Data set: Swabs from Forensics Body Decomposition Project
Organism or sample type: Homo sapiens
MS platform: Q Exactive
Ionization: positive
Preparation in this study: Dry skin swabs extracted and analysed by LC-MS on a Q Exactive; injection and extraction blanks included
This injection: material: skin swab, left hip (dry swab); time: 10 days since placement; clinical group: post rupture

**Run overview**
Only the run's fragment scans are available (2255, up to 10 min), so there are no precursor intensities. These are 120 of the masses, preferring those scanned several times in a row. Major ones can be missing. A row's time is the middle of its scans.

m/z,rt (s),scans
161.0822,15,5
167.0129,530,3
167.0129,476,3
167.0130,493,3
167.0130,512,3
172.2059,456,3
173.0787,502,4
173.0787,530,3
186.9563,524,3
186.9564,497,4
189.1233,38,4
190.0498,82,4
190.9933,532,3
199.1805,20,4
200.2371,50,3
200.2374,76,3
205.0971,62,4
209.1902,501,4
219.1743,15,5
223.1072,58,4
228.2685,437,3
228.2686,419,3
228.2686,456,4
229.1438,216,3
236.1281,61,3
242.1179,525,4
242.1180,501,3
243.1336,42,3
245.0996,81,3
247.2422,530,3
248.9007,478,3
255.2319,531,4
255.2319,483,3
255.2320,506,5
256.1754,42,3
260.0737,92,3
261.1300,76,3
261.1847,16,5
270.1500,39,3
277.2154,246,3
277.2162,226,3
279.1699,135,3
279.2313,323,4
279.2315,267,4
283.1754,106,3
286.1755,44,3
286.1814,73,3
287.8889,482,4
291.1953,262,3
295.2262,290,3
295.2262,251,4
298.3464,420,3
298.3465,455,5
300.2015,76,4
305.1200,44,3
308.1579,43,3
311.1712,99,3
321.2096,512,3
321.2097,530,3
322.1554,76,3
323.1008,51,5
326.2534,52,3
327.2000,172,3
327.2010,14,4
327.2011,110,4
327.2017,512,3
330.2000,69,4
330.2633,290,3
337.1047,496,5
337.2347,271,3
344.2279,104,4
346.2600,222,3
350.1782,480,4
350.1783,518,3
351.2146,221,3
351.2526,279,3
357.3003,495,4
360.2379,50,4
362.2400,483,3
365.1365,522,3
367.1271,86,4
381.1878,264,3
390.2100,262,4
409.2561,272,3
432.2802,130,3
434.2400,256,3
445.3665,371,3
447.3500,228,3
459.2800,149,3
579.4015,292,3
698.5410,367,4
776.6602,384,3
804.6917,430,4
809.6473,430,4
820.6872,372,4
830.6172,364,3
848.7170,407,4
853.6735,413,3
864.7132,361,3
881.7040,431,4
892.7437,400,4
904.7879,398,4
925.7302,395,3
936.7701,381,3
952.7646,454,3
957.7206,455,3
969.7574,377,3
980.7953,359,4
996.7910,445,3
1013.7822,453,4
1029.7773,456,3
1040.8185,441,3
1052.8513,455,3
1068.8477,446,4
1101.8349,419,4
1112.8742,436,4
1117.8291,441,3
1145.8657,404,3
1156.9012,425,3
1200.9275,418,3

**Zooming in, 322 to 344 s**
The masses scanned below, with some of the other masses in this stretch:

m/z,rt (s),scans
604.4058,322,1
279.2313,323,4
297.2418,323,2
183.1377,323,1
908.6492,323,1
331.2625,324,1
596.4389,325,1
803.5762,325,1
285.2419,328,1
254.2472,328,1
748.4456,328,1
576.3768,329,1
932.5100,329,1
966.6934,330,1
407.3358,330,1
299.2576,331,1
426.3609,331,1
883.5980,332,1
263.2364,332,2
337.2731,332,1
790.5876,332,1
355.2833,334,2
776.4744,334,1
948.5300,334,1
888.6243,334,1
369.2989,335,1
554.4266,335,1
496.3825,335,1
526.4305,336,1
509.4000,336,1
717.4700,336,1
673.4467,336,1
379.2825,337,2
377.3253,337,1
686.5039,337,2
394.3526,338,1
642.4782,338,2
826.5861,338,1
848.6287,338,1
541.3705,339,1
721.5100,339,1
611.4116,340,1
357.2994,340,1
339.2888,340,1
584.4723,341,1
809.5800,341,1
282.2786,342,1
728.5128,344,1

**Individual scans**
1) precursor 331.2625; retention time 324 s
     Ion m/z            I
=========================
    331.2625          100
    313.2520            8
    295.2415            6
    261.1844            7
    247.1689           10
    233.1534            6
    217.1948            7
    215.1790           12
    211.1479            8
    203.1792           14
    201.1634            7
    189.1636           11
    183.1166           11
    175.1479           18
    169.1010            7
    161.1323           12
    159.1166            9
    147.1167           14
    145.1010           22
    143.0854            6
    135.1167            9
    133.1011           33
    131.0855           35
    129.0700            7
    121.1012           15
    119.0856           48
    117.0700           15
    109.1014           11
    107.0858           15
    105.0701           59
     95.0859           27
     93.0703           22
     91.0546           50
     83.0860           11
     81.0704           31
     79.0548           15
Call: C22H35O2+; most likely C22H34O2 as [M+H]+. No structure assigned. Estimated probability 0.81. Likely class: Fatty Acyls.
Peak formulas, by exact mass:
331.2625 = C22H35O2+ (precursor)
313.2520 = C22H33O+ (loss of H2O)
295.2415 = C22H31+ (loss of 2 H2O)
261.1844 = C17H25O2+ (loss of C5H10)
247.1689 = C16H23O2+ (loss of C6H12)
233.1534 = C15H21O2+ (loss of C7H14)
217.1948 = C16H25+ (loss of C6H10O2)
215.1790 = C16H23+ (loss of C6H12O2)
203.1792 = C15H23+ (loss of C7H12O2)
201.1634 = C15H21+ (loss of C7H14O2)
189.1636 = C14H21+ (loss of C8H14O2)
175.1479 = C13H19+ (loss of C9H16O2)
169.1010 = C13H13+
161.1323 = C12H17+ (loss of C10H18O2)
159.1166 = C12H15+ (loss of C10H20O2)
147.1167 = C11H15+ (loss of C11H20O2)
145.1010 = C11H13+ (loss of C11H22O2)
143.0854 = C11H11+ (loss of C11H24O2)
135.1167 = C10H15+ (loss of C12H20O2)
131.0855 = C10H11+
129.0700 = C10H9+
121.1012 = C9H13+
119.0856 = C9H11+
117.0700 = C9H9+
109.1014 = C8H13+
107.0858 = C8H11+
105.0701 = C8H9+
95.0859 = C7H11+
93.0703 = C7H9+
91.0546 = C7H7+
83.0860 = C6H11+
81.0704 = C6H9+
79.0548 = C6H7+

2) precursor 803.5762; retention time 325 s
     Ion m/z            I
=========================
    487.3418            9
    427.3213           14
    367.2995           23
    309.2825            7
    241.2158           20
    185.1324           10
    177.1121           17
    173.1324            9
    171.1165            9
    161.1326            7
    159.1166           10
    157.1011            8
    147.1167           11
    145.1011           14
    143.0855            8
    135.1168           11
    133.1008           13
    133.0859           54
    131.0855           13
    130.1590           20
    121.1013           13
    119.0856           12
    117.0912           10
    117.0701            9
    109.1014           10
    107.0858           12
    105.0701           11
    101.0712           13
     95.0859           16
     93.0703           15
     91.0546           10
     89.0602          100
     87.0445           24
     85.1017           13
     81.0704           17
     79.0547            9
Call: Best ion formula, uncertain: C40H83O15+. This ion alone may not settle the call. Estimated probability 0.71.
Peak formulas, by exact mass:
427.3213 = C28H43O3+
367.2995 = C26H39O+
241.2158 = C15H29O2+
185.1324 = C14H17+
177.1121 = C8H17O4+
173.1324 = C13H17+
171.1165 = C13H15+
161.1326 = C12H17+
159.1166 = C12H15+
157.1011 = C12H13+
147.1167 = C11H15+
145.1011 = C11H13+
143.0855 = C11H11+
135.1168 = C10H15+
131.0855 = C10H11+
121.1013 = C9H13+
119.0856 = C9H11+
117.0912 = C6H13O2+
117.0701 = C9H9+
109.1014 = C8H13+
107.0858 = C8H11+
105.0701 = C8H9+
95.0859 = C7H11+
93.0703 = C7H9+
91.0546 = C7H7+
89.0602 = C4H9O2+
87.0445 = C4H7O2+
85.1017 = C6H13+
81.0704 = C6H9+
79.0547 = C6H7+

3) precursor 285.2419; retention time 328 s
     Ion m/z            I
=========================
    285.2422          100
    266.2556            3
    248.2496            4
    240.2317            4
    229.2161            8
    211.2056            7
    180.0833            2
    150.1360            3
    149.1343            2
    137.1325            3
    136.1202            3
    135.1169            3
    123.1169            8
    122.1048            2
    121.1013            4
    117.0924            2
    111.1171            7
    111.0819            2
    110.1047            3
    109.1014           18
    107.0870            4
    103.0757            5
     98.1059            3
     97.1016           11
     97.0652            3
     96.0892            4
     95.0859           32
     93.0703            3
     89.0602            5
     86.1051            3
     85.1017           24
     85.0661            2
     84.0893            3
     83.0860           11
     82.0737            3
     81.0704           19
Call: Tentatively the lipid MG 14:0 (C17H34O4, [M+H-H2O]+). Estimated probability 0.67.
Peak formulas, by exact mass:
285.2422 = C17H33O3+ (precursor)
229.2161 = C14H29O2+ (loss of C3H4O)
211.2056 = C14H27O+ (loss of C3H6O2)
137.1325 = C10H17+ (loss of C7H16O3)
135.1169 = C10H15+
123.1169 = C9H15+ (loss of C8H18O3)
121.1013 = C9H13+
111.1171 = C8H15+ (loss of C9H18O3)
109.1014 = C8H13+ (loss of C9H20O3)
103.0757 = C5H11O2+ (loss of C12H22O)
97.1016 = C7H13+ (loss of C10H20O3)
97.0652 = C6H9O+ (loss of C11H24O2)
95.0859 = C7H11+ (loss of C10H22O3)
93.0703 = C7H9+
85.1017 = C6H13+
83.0860 = C6H11+
81.0704 = C6H9+

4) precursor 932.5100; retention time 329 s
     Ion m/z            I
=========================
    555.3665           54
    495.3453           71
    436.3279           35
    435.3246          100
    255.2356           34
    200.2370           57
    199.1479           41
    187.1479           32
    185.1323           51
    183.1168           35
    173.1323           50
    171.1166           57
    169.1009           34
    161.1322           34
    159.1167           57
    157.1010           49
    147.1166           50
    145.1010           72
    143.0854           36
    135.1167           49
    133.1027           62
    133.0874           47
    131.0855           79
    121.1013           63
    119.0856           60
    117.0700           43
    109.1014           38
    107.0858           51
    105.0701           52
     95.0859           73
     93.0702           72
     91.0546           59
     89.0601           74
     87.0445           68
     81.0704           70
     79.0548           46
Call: Fragments with one fitting formula: 173.1323 C13H17+, 171.1166 C13H15+, 169.1009 C13H13+, 161.1322 C12H17+, 159.1167 C12H15+, 157.1010 C12H13+, 147.1166 C11H15+, 145.1010 C11H13+, 143.0854 C11H11+, 135.1167 C10H15+, 131.0855 C10H11+, 121.1013 C9H13+, 119.0856 C9H11+, 117.0700 C9H9+, 109.1014 C8H13+, 107.0858 C8H11+, 105.0701 C8H9+, 95.0859 C7H11+, 93.0702 C7H9+, 91.0546 C7H7+, 89.0601 C4H9O2+, 87.0445 C4H7O2+, 81.0704 C6H9+, 79.0548 C6H7+. Often a marker: 91.0546 (benzyl or tropylium), 89.0601 (polyethylene glycol unit); isomers are possible. No confident formula. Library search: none.

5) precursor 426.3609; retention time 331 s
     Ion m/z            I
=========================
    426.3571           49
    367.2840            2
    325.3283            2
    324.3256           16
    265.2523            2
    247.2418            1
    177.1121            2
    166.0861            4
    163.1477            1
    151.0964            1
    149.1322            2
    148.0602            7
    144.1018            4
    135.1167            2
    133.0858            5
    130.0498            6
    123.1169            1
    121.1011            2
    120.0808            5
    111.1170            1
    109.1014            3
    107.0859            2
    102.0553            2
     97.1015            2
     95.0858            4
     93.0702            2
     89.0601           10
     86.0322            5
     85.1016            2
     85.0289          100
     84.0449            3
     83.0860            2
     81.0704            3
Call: Fragments with one fitting formula: 130.0498 C5H8NO3+, 89.0601 C4H9O2+, 85.0289 C4H5O2+. No confident formula. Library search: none.

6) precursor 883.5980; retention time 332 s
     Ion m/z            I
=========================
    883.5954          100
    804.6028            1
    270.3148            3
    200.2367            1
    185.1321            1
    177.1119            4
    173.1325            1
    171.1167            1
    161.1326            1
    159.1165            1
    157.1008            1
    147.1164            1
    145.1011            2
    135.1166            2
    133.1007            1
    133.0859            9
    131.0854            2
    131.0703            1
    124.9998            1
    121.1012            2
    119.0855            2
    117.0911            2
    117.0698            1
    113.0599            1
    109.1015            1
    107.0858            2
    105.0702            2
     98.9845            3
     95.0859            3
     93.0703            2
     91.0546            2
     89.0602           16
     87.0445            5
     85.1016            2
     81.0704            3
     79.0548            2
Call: Best ion formula, uncertain: C43H88NaO16+. This ion alone may not settle the call. Estimated probability 0.68.
Peak formulas, by exact mass:
883.5954 = C43H88NaO16+ (precursor)
185.1321 = C14H17+
177.1119 = C8H17O4+
173.1325 = C13H17+
171.1167 = C13H15+
161.1326 = C12H17+
159.1165 = C12H15+
157.1008 = C12H13+
147.1164 = C11H15+
145.1011 = C11H13+
135.1166 = C10H15+
131.0854 = C10H11+
131.0703 = C6H11O3+
121.1012 = C9H13+
119.0855 = C9H11+
117.0911 = C6H13O2+
117.0698 = C9H9+
113.0599 = C6H9O2+
109.1015 = C8H13+
107.0858 = C8H11+
105.0702 = C8H9+
95.0859 = C7H11+
93.0703 = C7H9+
91.0546 = C7H7+
89.0602 = C4H9O2+
87.0445 = C4H7O2+
85.1016 = C6H13+
81.0704 = C6H9+
79.0548 = C6H7+

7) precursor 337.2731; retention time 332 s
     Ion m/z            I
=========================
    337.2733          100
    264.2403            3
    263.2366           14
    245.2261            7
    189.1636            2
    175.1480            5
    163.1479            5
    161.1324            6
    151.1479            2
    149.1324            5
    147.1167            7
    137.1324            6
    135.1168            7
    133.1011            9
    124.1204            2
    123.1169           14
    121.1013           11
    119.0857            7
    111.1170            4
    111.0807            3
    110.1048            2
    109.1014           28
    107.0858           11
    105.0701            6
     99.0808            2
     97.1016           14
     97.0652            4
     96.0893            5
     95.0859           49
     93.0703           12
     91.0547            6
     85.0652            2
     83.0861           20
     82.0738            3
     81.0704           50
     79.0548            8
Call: C21H37O3+; most likely C21H38O4 as [M+H-H2O]+. No structure assigned. Estimated probability 0.88.
Peak formulas, by exact mass:
337.2733 = C21H37O3+ (precursor)
263.2366 = C18H31O+ (loss of C3H6O2)
245.2261 = C18H29+ (loss of C3H8O3)
189.1636 = C14H21+ (loss of C7H16O3)
175.1480 = C13H19+ (loss of C8H18O3)
163.1479 = C12H19+ (loss of C9H18O3)
161.1324 = C12H17+ (loss of C9H20O3)
151.1479 = C11H19+ (loss of C10H18O3)
149.1324 = C11H17+ (loss of C10H20O3)
147.1167 = C11H15+ (loss of C10H22O3)
137.1324 = C10H17+
135.1168 = C10H15+
123.1169 = C9H15+
121.1013 = C9H13+
119.0857 = C9H11+
111.1170 = C8H15+
111.0807 = C7H11O+
109.1014 = C8H13+
107.0858 = C8H11+
105.0701 = C8H9+
99.0808 = C6H11O+
97.1016 = C7H13+
97.0652 = C6H9O+
95.0859 = C7H11+
93.0703 = C7H9+
91.0547 = C7H7+
83.0861 = C6H11+
81.0704 = C6H9+
79.0548 = C6H7+

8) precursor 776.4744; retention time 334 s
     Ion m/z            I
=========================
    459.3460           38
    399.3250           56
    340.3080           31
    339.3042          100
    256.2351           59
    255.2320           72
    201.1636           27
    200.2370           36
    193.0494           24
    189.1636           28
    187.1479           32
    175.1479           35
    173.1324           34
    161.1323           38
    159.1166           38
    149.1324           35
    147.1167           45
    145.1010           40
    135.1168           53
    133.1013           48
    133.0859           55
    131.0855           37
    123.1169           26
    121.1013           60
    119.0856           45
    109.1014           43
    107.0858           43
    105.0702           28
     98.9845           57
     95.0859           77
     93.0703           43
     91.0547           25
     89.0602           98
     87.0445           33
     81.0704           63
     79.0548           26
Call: Fragments with one fitting formula: 173.1324 C13H17+, 161.1323 C12H17+, 159.1166 C12H15+, 149.1324 C11H17+, 147.1167 C11H15+, 145.1010 C11H13+, 135.1168 C10H15+, 131.0855 C10H11+, 123.1169 C9H15+, 121.1013 C9H13+, 119.0856 C9H11+, 109.1014 C8H13+, 107.0858 C8H11+, 105.0702 C8H9+, 95.0859 C7H11+, 93.0703 C7H9+, 91.0547 C7H7+, 89.0602 C4H9O2+, 87.0445 C4H7O2+, 81.0704 C6H9+, 79.0548 C6H7+. Often a marker: 91.0547 (benzyl or tropylium), 89.0602 (polyethylene glycol unit); isomers are possible. No confident formula. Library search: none.

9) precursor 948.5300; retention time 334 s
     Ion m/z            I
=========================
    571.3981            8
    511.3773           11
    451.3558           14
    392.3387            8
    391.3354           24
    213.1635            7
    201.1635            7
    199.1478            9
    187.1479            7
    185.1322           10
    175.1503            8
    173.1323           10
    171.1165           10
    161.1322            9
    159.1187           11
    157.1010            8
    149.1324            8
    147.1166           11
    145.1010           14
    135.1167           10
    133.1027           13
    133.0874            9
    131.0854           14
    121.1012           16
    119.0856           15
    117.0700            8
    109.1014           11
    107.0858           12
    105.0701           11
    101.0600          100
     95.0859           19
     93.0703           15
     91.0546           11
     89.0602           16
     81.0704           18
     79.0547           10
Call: Fragments with one fitting formula: 173.1323 C13H17+, 171.1165 C13H15+, 161.1322 C12H17+, 157.1010 C12H13+, 149.1324 C11H17+, 147.1166 C11H15+, 145.1010 C11H13+, 135.1167 C10H15+, 131.0854 C10H11+, 121.1012 C9H13+, 119.0856 C9H11+, 117.0700 C9H9+, 109.1014 C8H13+, 107.0858 C8H11+, 105.0701 C8H9+, 95.0859 C7H11+, 93.0703 C7H9+, 91.0546 C7H7+, 89.0602 C4H9O2+, 81.0704 C6H9+, 79.0547 C6H7+. Often a marker: 89.0602 (polyethylene glycol unit); isomers are possible. No confident formula. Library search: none.

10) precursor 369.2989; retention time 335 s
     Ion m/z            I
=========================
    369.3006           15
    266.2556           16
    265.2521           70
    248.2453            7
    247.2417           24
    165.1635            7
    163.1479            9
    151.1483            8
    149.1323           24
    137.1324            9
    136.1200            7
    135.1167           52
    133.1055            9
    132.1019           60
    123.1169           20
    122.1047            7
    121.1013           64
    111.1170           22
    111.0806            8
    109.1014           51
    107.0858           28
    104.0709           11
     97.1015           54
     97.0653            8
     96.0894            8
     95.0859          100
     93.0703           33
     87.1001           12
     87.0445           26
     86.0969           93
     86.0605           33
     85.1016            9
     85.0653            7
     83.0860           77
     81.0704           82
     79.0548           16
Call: Fragments with one fitting formula: 165.1635 C12H21+, 163.1479 C12H19+, 151.1483 C11H19+, 149.1323 C11H17+, 137.1324 C10H17+, 135.1167 C10H15+, 123.1169 C9H15+, 121.1013 C9H13+, 111.1170 C8H15+, 109.1014 C8H13+, 107.0858 C8H11+, 104.0709 C4H10NO2+, 97.1015 C7H13+, 97.0653 C6H9O+, 95.0859 C7H11+, 93.0703 C7H9+, 87.0445 C4H7O2+, 86.0969 C5H12N+, 86.0605 C4H8NO+, 85.1016 C6H13+, 85.0653 C5H9O+, 83.0860 C6H11+, 81.0704 C6H9+, 79.0548 C6H7+. Often a marker: 86.0969 (leucine or isoleucine immonium); isomers are possible. No confident formula. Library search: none.

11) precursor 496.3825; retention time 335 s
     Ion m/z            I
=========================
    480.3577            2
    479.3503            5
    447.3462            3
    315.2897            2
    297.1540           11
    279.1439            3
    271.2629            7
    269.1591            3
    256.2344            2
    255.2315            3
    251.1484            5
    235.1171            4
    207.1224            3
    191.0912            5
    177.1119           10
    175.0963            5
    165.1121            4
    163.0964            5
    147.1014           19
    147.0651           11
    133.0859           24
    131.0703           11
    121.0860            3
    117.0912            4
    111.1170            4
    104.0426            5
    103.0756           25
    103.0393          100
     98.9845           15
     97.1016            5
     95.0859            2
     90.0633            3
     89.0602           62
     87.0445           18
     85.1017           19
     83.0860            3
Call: [M+NH4]+ of C25H50O8; a weak lead is CCCCCCCCCCCCCOCCOCCOCCOCCOCCOCC(=O)O or something close to it. Estimated probability 0.57. Likely class: Carboxylic acids and derivatives.
Peak formulas, by exact mass:
297.1540 = C12H25O8+ (loss of C13H29N)
271.2629 = C17H35O2+
251.1484 = C11H23O6+
235.1171 = C10H19O6+
191.0912 = C8H15O5+
177.1119 = C8H17O4+
175.0963 = C8H15O4+
165.1121 = C7H17O4+
163.0964 = C7H15O4+
147.1014 = C7H15O3+
147.0651 = C6H11O4+
131.0703 = C6H11O3+
111.1170 = C8H15+
103.0756 = C5H11O2+
103.0393 = C4H7O3+
97.1016 = C7H13+
89.0602 = C4H9O2+
87.0445 = C4H7O2+
85.1017 = C6H13+

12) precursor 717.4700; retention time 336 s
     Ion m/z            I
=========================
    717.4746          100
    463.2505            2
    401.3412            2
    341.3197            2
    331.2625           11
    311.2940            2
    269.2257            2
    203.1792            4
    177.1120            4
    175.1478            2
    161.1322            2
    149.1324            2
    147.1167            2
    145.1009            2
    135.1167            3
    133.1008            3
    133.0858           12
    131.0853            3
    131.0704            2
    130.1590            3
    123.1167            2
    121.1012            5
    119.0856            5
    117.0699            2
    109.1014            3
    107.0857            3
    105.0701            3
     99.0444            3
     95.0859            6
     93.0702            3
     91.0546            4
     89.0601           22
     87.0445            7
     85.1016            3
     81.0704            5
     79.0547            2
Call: Fragments with one fitting formula: 161.1322 C12H17+, 149.1324 C11H17+, 147.1167 C11H15+, 145.1009 C11H13+, 135.1167 C10H15+, 131.0853 C10H11+, 130.1590 C8H20N+, 123.1167 C9H15+, 121.1012 C9H13+, 119.0856 C9H11+, 117.0699 C9H9+, 109.1014 C8H13+, 107.0857 C8H11+, 105.0701 C8H9+, 99.0444 C5H7O2+, 95.0859 C7H11+, 93.0702 C7H9+, 91.0546 C7H7+, 89.0601 C4H9O2+, 87.0445 C4H7O2+, 85.1016 C6H13+, 81.0704 C6H9+, 79.0547 C6H7+. Often a marker: 91.0546 (benzyl or tropylium), 89.0601 (polyethylene glycol unit); isomers are possible. No confident formula. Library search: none.

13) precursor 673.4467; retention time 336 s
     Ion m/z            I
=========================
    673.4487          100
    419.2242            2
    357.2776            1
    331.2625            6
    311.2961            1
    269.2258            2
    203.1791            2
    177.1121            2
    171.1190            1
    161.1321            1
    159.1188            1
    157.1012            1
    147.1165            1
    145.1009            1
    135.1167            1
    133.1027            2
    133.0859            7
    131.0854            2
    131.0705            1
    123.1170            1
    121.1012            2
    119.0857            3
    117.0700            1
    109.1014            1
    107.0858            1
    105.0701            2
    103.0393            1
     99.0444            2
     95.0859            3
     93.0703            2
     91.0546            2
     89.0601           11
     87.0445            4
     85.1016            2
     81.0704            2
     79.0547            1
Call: C34H66NaO11+; most likely C34H66O11 as [M+Na]+. No structure assigned. This ion alone may not settle the call. Estimated probability 0.87.
Peak formulas, by exact mass:
673.4487 = C34H66NaO11+ (precursor)
419.2242 = C18H36NaO9+
311.2961 = C20H39O2+
203.1791 = C15H23+
177.1121 = C8H17O4+
161.1321 = C12H17+
157.1012 = C12H13+
147.1165 = C11H15+
145.1009 = C11H13+
135.1167 = C10H15+
131.0854 = C10H11+
131.0705 = C6H11O3+
123.1170 = C9H15+
121.1012 = C9H13+
119.0857 = C9H11+
117.0700 = C9H9+
109.1014 = C8H13+
107.0858 = C8H11+
105.0701 = C8H9+
103.0393 = C4H7O3+
99.0444 = C5H7O2+
95.0859 = C7H11+
93.0703 = C7H9+
91.0546 = C7H7+
89.0601 = C4H9O2+
87.0445 = C4H7O2+
85.1016 = C6H13+
81.0704 = C6H9+
79.0547 = C6H7+

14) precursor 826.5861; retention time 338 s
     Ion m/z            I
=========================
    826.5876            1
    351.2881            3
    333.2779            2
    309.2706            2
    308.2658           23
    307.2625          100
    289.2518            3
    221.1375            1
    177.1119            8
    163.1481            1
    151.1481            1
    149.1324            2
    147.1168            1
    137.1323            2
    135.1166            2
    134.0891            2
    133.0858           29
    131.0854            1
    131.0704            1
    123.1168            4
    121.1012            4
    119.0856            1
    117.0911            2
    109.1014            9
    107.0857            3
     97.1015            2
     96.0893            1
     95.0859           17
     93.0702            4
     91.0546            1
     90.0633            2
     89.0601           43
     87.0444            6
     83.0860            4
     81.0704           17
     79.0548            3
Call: Best ion formula, uncertain: C40H85NNaO14+. This ion alone may not settle the call. Estimated probability 0.89.
Peak formulas, by exact mass:
826.5876 = C40H85NNaO14+ (precursor)
177.1119 = C8H17O4+
109.1014 = C8H13+
95.0859 = C7H11+
89.0601 = C4H9O2+
87.0444 = C4H7O2+
81.0704 = C6H9+

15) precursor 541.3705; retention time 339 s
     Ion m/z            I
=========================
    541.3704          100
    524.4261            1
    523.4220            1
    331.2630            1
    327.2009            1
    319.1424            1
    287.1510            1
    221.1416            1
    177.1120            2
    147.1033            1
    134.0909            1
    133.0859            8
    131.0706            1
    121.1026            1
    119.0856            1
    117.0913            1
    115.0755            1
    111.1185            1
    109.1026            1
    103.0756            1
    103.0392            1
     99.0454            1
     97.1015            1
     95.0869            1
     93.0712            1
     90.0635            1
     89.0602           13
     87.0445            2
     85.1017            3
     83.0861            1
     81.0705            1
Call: Fragments with one fitting formula: 103.0392 C4H7O3+, 97.1015 C7H13+, 89.0602 C4H9O2+, 87.0445 C4H7O2+, 85.1017 C6H13+, 83.0861 C6H11+, 81.0705 C6H9+. Often a marker: 89.0602 (polyethylene glycol unit); isomers are possible. Formula candidates: C30H53O8+, score 0.14. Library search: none.

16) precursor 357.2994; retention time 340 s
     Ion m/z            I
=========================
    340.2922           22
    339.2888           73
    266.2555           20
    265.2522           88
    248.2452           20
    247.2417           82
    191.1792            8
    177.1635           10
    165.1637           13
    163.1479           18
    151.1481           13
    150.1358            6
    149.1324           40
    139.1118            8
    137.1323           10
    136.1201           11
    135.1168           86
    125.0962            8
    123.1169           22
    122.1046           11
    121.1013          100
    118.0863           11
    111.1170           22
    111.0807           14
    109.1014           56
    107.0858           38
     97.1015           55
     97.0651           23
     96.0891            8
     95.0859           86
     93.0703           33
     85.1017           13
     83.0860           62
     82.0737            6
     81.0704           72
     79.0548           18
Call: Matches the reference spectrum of MG 18:1: C21H40O4, ion [M+H]+. The chain is known only by its carbons and double bonds. Belongs to monoacylglycerol.
Peak formulas, by exact mass:
339.2888 = C21H39O3+ (loss of H2O)
265.2522 = C18H33O+ (loss of C3H8O3)
247.2417 = C18H31+
191.1792 = C14H23+
177.1635 = C13H21+
165.1637 = C12H21+ (loss of C9H20O4)
163.1479 = C12H19+
151.1481 = C11H19+
149.1324 = C11H17+
139.1118 = C9H15O+
137.1323 = C10H17+
135.1168 = C10H15+
125.0962 = C8H13O+
123.1169 = C9H15+
121.1013 = C9H13+
111.1170 = C8H15+
111.0807 = C7H11O+
109.1014 = C8H13+
107.0858 = C8H11+
97.1015 = C7H13+
97.0651 = C6H9O+
95.0859 = C7H11+
93.0703 = C7H9+
85.1017 = C6H13+
83.0860 = C6H11+
81.0704 = C6H9+

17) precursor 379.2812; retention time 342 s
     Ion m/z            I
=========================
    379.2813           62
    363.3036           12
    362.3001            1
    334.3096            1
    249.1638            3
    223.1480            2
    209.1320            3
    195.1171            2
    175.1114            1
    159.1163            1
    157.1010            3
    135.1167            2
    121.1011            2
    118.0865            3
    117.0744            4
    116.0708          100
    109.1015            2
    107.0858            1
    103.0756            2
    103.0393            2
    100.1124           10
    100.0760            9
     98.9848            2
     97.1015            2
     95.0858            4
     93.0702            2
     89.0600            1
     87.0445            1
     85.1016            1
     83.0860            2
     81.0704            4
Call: Comes out with scan 16, and together they fit one molecule, C21H40O4, as [M+H]+ there and [M+Na]+ here. Going by this scan only: Fragments with one fitting formula: 116.0708 C5H10NO2+, 100.1124 C6H14N+. No confident formula. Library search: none.

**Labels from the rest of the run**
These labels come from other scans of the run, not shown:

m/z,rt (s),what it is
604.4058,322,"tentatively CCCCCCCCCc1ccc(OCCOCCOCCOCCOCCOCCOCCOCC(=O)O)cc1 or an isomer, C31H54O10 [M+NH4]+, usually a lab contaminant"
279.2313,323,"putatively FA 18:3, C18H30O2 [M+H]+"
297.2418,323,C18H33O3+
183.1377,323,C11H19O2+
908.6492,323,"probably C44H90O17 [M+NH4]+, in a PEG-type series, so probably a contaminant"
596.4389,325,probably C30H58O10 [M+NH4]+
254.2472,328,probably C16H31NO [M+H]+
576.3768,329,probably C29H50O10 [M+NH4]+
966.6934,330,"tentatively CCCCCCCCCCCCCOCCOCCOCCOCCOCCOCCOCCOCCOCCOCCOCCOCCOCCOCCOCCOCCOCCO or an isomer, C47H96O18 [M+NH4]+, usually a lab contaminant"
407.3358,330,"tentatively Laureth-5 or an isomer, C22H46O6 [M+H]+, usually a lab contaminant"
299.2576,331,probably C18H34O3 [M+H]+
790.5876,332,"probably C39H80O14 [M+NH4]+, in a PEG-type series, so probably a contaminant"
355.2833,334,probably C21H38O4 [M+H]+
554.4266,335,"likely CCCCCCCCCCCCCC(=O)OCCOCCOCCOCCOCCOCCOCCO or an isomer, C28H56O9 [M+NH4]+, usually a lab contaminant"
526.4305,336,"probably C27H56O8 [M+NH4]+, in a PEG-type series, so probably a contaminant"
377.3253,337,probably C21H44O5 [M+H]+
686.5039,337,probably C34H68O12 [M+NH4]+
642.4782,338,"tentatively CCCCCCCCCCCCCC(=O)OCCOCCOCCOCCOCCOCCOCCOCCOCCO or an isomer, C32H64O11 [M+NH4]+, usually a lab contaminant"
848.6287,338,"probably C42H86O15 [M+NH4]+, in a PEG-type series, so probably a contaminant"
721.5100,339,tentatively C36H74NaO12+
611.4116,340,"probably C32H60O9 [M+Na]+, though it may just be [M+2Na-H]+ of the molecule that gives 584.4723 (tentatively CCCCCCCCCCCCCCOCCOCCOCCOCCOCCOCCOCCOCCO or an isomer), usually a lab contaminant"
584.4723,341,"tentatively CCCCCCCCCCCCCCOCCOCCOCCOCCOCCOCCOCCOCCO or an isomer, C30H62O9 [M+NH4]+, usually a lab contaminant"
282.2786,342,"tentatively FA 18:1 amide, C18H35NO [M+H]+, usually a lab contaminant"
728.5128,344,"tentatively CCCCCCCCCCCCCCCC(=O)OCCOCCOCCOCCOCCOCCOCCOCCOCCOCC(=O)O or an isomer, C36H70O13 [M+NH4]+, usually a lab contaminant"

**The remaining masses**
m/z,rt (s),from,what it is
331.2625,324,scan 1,probably C22H34O2 [M+H]+
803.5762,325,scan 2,tentatively C40H83O15+
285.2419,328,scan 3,"tentatively MG 14:0, C17H34O4 [M+H-H2O]+"
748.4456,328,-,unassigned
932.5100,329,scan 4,unassigned
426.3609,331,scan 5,unassigned
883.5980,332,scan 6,tentatively C43H88NaO16+
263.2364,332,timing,probably [M+H-2H2O]+ of the molecule that gives 299.2576 (C18H34O3)
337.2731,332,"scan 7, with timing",probably [M+H-H2O]+ of the molecule that gives 355.2833 (C21H38O4)
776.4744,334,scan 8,unassigned
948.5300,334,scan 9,unassigned
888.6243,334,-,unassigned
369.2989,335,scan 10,unassigned
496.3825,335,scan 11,"tentatively CCCCCCCCCCCCCOCCOCCOCCOCCOCCOCC(=O)O or an isomer, C25H50O8 [M+NH4]+, usually a lab contaminant"
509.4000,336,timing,"probably [M+H]+ of the molecule that gives 526.4305 (C27H56O8), in a PEG-type series, so probably a contaminant"
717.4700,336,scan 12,unassigned
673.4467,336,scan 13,probably C34H66O11 [M+Na]+
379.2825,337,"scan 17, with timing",probably [M+Na]+ of the molecule that gives 357.2994 (putatively MG 18:1)
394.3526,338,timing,probably [M+NH4]+ of the molecule that gives 377.3253 (C21H44O5)
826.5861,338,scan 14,"tentatively C40H85NNaO14+, in a PEG-type series, so probably a contaminant"
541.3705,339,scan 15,unassigned
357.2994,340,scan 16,"putatively MG 18:1, C21H40O4 [M+H]+"
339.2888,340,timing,probably [M+H-H2O]+ of the molecule that gives 357.2994 (putatively MG 18:1)
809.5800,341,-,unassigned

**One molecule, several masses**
- At 331 s, 2 masses probably come from one molecule, C18H34O3: 299.2576 [M+H]+ and 263.2364 [M+H-2H2O]+.
- At 334 s, 2 masses probably come from one molecule, C21H38O4: 355.2833 [M+H]+ and 337.2731 [M+H-H2O]+.
- At 336 s, 2 masses probably come from one molecule, C27H56O8, in a PEG-type series, so probably a contaminant: 526.4305 [M+NH4]+ and 509.4000 [M+H]+.
- At 337 s, 2 masses probably come from one molecule, C21H44O5: 377.3253 [M+H]+ and 394.3526 [M+NH4]+.
- At 340 s, 3 masses probably come from one molecule, putatively MG 18:1 (C21H40O4): 357.2994 [M+H]+, 379.2825 [M+Na]+ and 339.2888 [M+H-H2O]+.